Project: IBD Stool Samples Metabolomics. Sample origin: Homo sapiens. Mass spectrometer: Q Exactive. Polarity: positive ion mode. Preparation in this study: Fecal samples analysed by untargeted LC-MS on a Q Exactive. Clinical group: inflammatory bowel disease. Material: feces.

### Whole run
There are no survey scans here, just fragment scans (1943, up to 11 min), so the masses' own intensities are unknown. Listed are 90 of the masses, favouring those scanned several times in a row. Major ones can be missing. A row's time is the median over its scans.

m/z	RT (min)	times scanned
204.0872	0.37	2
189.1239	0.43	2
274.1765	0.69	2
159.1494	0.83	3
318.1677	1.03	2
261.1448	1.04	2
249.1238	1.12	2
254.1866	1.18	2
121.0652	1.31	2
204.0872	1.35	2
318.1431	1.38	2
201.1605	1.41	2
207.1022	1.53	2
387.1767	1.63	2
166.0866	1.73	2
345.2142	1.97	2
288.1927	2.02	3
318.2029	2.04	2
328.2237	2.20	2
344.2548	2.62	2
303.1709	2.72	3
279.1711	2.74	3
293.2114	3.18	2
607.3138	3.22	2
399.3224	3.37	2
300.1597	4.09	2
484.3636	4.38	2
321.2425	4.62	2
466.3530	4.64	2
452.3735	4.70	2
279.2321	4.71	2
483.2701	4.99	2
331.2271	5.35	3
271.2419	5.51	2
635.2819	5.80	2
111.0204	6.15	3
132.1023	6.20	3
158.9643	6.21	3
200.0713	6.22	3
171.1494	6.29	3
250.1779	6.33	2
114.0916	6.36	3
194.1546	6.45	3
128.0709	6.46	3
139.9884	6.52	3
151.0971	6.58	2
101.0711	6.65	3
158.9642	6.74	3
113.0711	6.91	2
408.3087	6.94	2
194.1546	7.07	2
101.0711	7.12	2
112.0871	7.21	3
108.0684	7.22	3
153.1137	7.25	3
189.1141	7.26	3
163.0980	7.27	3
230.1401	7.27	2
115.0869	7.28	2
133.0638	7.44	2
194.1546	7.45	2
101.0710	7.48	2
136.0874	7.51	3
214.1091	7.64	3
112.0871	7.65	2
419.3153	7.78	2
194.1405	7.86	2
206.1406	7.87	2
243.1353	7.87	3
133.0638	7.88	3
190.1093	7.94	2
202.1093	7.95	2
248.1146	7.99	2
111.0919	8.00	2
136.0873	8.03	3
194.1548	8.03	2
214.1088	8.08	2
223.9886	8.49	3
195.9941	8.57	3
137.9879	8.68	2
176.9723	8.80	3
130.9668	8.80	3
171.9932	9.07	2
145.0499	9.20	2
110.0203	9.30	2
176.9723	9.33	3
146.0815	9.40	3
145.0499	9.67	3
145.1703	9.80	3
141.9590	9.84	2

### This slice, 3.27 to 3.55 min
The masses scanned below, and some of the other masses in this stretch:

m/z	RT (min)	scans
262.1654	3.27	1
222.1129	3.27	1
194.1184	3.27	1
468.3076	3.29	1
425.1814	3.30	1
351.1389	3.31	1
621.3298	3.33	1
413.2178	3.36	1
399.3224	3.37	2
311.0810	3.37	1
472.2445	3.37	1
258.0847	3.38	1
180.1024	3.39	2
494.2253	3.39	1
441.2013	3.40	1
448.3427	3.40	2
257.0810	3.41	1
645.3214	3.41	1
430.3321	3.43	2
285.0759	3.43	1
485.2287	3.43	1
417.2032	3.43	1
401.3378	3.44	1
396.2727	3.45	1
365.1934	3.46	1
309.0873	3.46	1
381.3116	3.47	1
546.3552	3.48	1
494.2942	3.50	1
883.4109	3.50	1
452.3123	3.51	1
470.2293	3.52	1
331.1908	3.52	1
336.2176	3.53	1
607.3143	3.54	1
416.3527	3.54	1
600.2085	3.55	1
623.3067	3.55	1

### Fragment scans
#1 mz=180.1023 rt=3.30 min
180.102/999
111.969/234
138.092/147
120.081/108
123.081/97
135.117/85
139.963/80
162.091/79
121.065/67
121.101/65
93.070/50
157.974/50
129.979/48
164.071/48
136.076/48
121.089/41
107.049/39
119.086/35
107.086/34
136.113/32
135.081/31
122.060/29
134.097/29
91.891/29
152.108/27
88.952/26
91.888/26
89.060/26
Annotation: The ion is C10H14NO2+.
Peaks:
180.102 C10H14NO2+ (precursor)
164.071 C9H10NO2+ (loss of CH4)
162.091 C10H12NO+ (loss of H2O)
152.108 C9H14NO+ (loss of CO)
138.092 C8H12NO+ (loss of C2H2O)
136.113 C9H14N+ (loss of CO2)
136.076 C8H10NO+ (loss of C2H4O)
135.081 C9H11O+ (loss of CH3NO)
134.097 C9H12N+ (loss of CH2O2)
123.081 C8H11O+ (loss of C2H3NO)
122.060 C7H8NO+ (loss of C3H6O)
121.101 C9H13+ (loss of CHNO2)
121.089 C8H11N+•
121.065 C8H9O+ (loss of C2H5NO)
120.081 C8H10N+ (loss of C2H4O2)
119.086 C9H11+ (loss of CH3NO2)
107.086 C8H11+ (loss of C2H3NO2)
107.049 C7H7O+ (loss of C3H7NO)
93.070 C7H9+ (loss of C3H5NO2)

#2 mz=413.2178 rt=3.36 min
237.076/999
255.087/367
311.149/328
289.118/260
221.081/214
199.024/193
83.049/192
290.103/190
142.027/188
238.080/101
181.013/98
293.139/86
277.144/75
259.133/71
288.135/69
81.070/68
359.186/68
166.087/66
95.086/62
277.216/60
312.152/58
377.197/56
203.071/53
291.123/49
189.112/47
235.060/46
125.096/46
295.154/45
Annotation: Best ion formula, uncertain: C21H33O8+.
Peaks:
377.197 C21H29O6+ (loss of 2 H2O)
359.186 C21H27O5+ (loss of 3 H2O)
311.149 C16H23O6+
295.154 C16H23O5+
293.139 C16H21O5+
277.216 C18H29O2+
277.144 C16H21O4+
255.087 C12H15O6+
237.076 C12H13O5+
221.081 C12H13O4+
203.071 C12H11O3+
199.024 C8H7O6+
189.112 C9H17O4+
181.013 C8H5O5+
142.027 C6H6O4+•
125.096 C8H13O+
95.086 C7H11+
83.049 C5H7O+
81.070 C6H9+

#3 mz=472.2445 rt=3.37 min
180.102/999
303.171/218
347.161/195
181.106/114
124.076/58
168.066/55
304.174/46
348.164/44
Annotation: Fragments with one fitting formula: 168.066 C8H10NO3+, 124.076 C7H10NO+. Formula candidates: C25H34N3O6+, score 0.46. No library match.

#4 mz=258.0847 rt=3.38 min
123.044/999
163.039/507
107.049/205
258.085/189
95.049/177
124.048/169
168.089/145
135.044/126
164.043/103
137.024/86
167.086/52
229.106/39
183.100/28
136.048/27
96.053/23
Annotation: [M+H]+ of C15H12O4, probably Dihydrodaidzein, O=C1c2ccc(O)cc2OCC1c1ccc(O)cc1. The selected precursor is its M+1 isotope peak.

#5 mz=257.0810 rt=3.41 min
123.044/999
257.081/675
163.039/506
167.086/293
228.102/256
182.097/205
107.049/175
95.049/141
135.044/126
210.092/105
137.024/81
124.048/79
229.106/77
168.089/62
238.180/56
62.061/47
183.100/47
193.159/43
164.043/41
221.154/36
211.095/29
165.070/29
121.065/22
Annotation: [M+H]+ of C15H12O4, probably Dihydrodaidzein, O=C1c2ccc(O)cc2OCC1c1ccc(O)cc1. Likely class: Isoflavonoids.
Peaks:
257.081 C15H13O4+ (precursor)
167.086 C13H11+ (loss of C2H2O4)
163.039 C9H7O3+ (piece *C1COc2cc(O)ccc2C1=O)
137.024 C7H5O3+
135.044 C8H7O2+
123.044 C7H7O2+
107.049 C7H7O+
95.049 C6H7O+ (piece *c1ccc(O)cc1)
Structure candidates for C15H12O4 [M+H]+, most likely first:
0.82 Dihydrodaidzein, O=C1c2ccc(O)cc2OCC1c1ccc(O)cc1
0.03 4,6-dihydroxy-2-(4-hydroxyphenyl)-2,3-dihydroinden-1-one, O=C1c2cc(O)cc(O)c2CC1c1ccc(O)cc1
0.15 none of these

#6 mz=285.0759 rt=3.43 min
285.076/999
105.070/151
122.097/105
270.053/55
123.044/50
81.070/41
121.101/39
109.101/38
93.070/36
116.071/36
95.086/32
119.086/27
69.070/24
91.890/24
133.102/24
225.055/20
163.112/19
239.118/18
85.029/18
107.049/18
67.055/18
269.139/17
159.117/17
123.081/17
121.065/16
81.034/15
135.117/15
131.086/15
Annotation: Best ion formula, uncertain: C16H13O5+.

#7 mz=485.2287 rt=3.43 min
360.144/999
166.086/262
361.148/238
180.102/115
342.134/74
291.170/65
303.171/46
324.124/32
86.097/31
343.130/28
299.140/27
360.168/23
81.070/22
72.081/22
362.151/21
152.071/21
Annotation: Formula candidates: C26H33N2O7+, score 0.64. Under C26H33N2O7+: peaks explained: 360.144 C19H22NO6+, 342.134 C19H20NO5+, 303.171 C17H23N2O3+, 291.170 C16H23N2O3+, 180.102 C10H14NO2+, 166.086 C9H12NO2+. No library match.

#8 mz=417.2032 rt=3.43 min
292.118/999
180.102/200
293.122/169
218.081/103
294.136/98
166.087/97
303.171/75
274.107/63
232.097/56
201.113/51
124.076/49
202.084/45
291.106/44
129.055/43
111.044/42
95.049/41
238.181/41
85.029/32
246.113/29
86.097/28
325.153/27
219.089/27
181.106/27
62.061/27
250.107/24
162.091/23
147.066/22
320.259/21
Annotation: Reads as metal adduct ion.

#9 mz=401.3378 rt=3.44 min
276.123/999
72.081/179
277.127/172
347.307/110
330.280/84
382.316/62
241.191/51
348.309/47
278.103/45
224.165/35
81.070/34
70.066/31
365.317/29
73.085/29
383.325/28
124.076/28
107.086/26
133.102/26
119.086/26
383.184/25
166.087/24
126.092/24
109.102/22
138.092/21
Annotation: Likely formula C22H44N2O4 ([M+H]+, ion C22H45N2O4+). Some main peaks are unassigned, so the spectrum may be mixed.

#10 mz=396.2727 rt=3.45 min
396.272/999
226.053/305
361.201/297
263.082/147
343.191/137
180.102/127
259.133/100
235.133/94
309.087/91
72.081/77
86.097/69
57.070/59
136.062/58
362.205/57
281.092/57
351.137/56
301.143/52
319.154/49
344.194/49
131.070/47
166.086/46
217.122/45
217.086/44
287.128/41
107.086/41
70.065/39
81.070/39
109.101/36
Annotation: Best ion formula, uncertain: C20H39NNaO5+. Another ion of the same compound would help confirm this.

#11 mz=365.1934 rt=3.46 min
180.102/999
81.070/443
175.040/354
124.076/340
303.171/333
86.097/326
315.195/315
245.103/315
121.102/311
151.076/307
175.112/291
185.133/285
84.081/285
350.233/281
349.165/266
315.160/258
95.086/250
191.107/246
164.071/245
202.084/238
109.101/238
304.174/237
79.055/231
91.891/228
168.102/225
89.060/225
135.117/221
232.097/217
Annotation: Fragments with one fitting formula: 135.117 C10H15+, 124.076 C7H10NO+, 121.102 C9H13+, 109.101 C8H13+, 95.086 C7H11+, 89.060 C4H9O2+, 86.097 C5H12N+, 84.081 C5H10N+, 81.070 C6H9+, 79.055 C6H7+. Often a marker: 89.060 (polyethylene glycol unit), 86.097 (leucine or isoleucine immonium), 84.081 (lysine or pipecolate immonium); isomers are possible. Formula candidates: C16H33N2O3S2+, score 0.08. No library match.

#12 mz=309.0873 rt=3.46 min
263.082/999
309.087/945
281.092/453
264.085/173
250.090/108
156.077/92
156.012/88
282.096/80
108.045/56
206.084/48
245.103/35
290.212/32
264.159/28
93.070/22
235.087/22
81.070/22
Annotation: [M+H]+ of C17H12N2O4, probably Flazin, O=C(O)c1cc2c([nH]c3ccccc32)c(-c2ccc(CO)o2)n1.
Peaks:
309.087 C17H13N2O4+ (precursor)
281.092 C16H13N2O3+ (loss of CO)
263.082 C16H11N2O2+ (loss of CH2O2)
108.045 C6H6NO+
Structure candidates for C17H12N2O4 [M+H]+, most likely first:
0.78 Flazin, O=C(O)c1cc2c([nH]c3ccccc32)c(-c2ccc(CO)o2)n1
0.22 none of these

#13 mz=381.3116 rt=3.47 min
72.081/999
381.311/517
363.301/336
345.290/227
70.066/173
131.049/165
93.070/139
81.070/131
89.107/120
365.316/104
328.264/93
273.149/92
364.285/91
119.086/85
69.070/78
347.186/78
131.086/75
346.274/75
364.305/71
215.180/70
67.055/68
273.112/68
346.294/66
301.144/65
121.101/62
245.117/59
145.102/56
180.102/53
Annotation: The ion is C22H41N2O3+. This scan alone may not settle the call.
Peaks:
381.311 C22H41N2O3+ (precursor)
364.285 C22H38NO3+ (loss of NH3)
363.301 C22H39N2O2+ (loss of H2O)
346.274 C22H36NO2+ (loss of H2O + NH3)
345.290 C22H37N2O+ (loss of 2 H2O)
328.264 C22H34NO+ (loss of 2 H2O + NH3)
180.102 C10H14NO2+
145.102 C11H13+
131.086 C10H11+
131.049 C9H7O+
121.101 C9H13+
119.086 C9H11+
93.070 C7H9+
89.107 C4H13N2+
81.070 C6H9+
72.081 C4H10N+
70.066 C4H8N+
69.070 C5H9+
67.055 C5H7+

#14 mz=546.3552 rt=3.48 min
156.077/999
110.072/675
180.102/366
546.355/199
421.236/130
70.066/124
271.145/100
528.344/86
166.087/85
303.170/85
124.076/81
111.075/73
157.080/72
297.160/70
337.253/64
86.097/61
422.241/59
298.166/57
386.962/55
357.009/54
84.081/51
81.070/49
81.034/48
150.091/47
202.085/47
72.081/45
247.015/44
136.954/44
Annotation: [M+H]+ of C30H47N3O6; a weak lead is His-CA, CC(CCC(=O)NC(Cc1cnc[nH]1)C(=O)O)C1CCC2C3C(O)CC4CC(O)CCC4(C)C3CC(O)C12C or something close to it. Likely class: Steroids and steroid derivatives.
Peaks:
546.355 C30H48N3O6+ (precursor)
528.344 C30H46N3O5+ (loss of H2O)
337.253 C24H33O+
303.170 C17H23N2O3+
298.166 C15H24NO5+
297.160 C18H21N2O2+
271.145 C16H19N2O2+
180.102 C10H14NO2+
166.087 C9H12NO2+
156.077 C6H10N3O2+
150.091 C9H12NO+
124.076 C7H10NO+
110.072 C5H8N3+
86.097 C5H12N+
84.081 C5H10N+
81.070 C6H9+
81.034 C5H5O+
72.081 C4H10N+
70.066 C4H8N+
Structure candidates for C30H47N3O6 [M+H]+, most likely first:
0.19 His-CA, CC(CCC(=O)NC(Cc1cnc[nH]1)C(=O)O)C1CCC2C3C(O)CC4CC(O)CCC4(C)C3CC(O)C12C
0.03 CC(CCC(=O)NC(Cc1c[nH]cn1)C(=O)O)C1C(O)CC2C3C(O)CC4CC(O)CCC4(C)C3CCC21C (in silico)
0.78 none of these

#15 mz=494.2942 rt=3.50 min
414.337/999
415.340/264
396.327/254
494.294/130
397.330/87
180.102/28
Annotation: Likely formula C27H43NO5S ([M+H]+, ion C27H44NO5S+).
Peaks:
494.294 C27H44NO5S+ (precursor)
414.337 C27H44NO2+ (loss of SO3)
396.327 C27H42NO+ (loss of H2O4S)

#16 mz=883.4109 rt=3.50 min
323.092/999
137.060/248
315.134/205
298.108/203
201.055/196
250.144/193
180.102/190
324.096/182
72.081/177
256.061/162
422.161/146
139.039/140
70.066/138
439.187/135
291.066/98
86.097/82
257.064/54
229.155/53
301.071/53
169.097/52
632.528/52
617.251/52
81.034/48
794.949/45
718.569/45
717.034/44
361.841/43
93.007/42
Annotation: Fragments with one fitting formula: 169.097 C8H13N2O2+, 139.039 C7H7O3+, 137.060 C8H9O2+, 86.097 C5H12N+, 72.081 C4H10N+, 70.066 C4H8N+. No formula scored well. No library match.

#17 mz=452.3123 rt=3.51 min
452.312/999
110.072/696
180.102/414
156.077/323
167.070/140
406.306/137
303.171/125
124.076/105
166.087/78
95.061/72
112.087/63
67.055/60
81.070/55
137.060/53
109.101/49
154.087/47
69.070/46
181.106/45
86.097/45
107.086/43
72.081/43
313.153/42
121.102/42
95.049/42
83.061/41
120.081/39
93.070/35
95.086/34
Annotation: Best ion formula, uncertain: C27H43NNaO3+. Another ion of the same compound would help confirm this.

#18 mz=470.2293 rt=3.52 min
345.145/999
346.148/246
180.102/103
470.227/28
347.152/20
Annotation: Best ion formula, uncertain: C25H32N3O6+. Another ion of the same compound would help confirm this.
Peaks:
470.227 C25H32N3O6+ (precursor)
345.145 C18H21N2O5+
180.102 C10H14NO2+

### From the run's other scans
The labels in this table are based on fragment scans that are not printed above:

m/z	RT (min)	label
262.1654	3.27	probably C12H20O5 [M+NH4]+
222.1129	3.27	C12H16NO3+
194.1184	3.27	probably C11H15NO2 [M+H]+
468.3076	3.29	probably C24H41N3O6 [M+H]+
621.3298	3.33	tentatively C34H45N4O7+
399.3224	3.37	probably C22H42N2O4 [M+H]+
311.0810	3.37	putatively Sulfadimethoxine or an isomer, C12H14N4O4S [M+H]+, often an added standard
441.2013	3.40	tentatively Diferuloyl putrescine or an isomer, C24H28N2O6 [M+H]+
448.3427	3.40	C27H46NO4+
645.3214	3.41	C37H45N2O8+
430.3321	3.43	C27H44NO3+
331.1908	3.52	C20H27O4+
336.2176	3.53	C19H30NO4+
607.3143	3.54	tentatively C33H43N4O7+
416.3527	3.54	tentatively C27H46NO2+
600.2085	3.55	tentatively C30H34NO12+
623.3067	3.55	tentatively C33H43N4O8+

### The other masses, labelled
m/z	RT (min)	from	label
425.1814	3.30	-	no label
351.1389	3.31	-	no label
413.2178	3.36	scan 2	tentatively C21H33O8+
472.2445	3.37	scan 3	no label
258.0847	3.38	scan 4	perhaps an isotope peak of C15H13O4+
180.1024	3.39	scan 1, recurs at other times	C10H14NO2+ (perhaps background, or a peak's tail)
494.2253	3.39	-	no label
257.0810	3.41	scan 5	likely Dihydrodaidzein, C15H12O4 [M+H]+
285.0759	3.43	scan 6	tentatively C16H13O5+
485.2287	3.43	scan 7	no label
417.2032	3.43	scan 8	probably a metal adduct ion
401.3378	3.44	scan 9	probably C22H44N2O4 [M+H]+ (the spectrum may be mixed)
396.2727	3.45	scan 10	tentatively C20H39NNaO5+
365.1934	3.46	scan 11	no label
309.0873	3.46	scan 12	likely Flazin, C17H12N2O4 [M+H]+
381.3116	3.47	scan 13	probably C22H41N2O3+
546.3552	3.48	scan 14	tentatively His-CA or an isomer, C30H47N3O6 [M+H]+
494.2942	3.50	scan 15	probably C27H43NO5S [M+H]+
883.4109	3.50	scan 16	no label
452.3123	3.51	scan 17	tentatively C27H43NNaO3+
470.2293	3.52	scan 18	tentatively C25H32N3O6+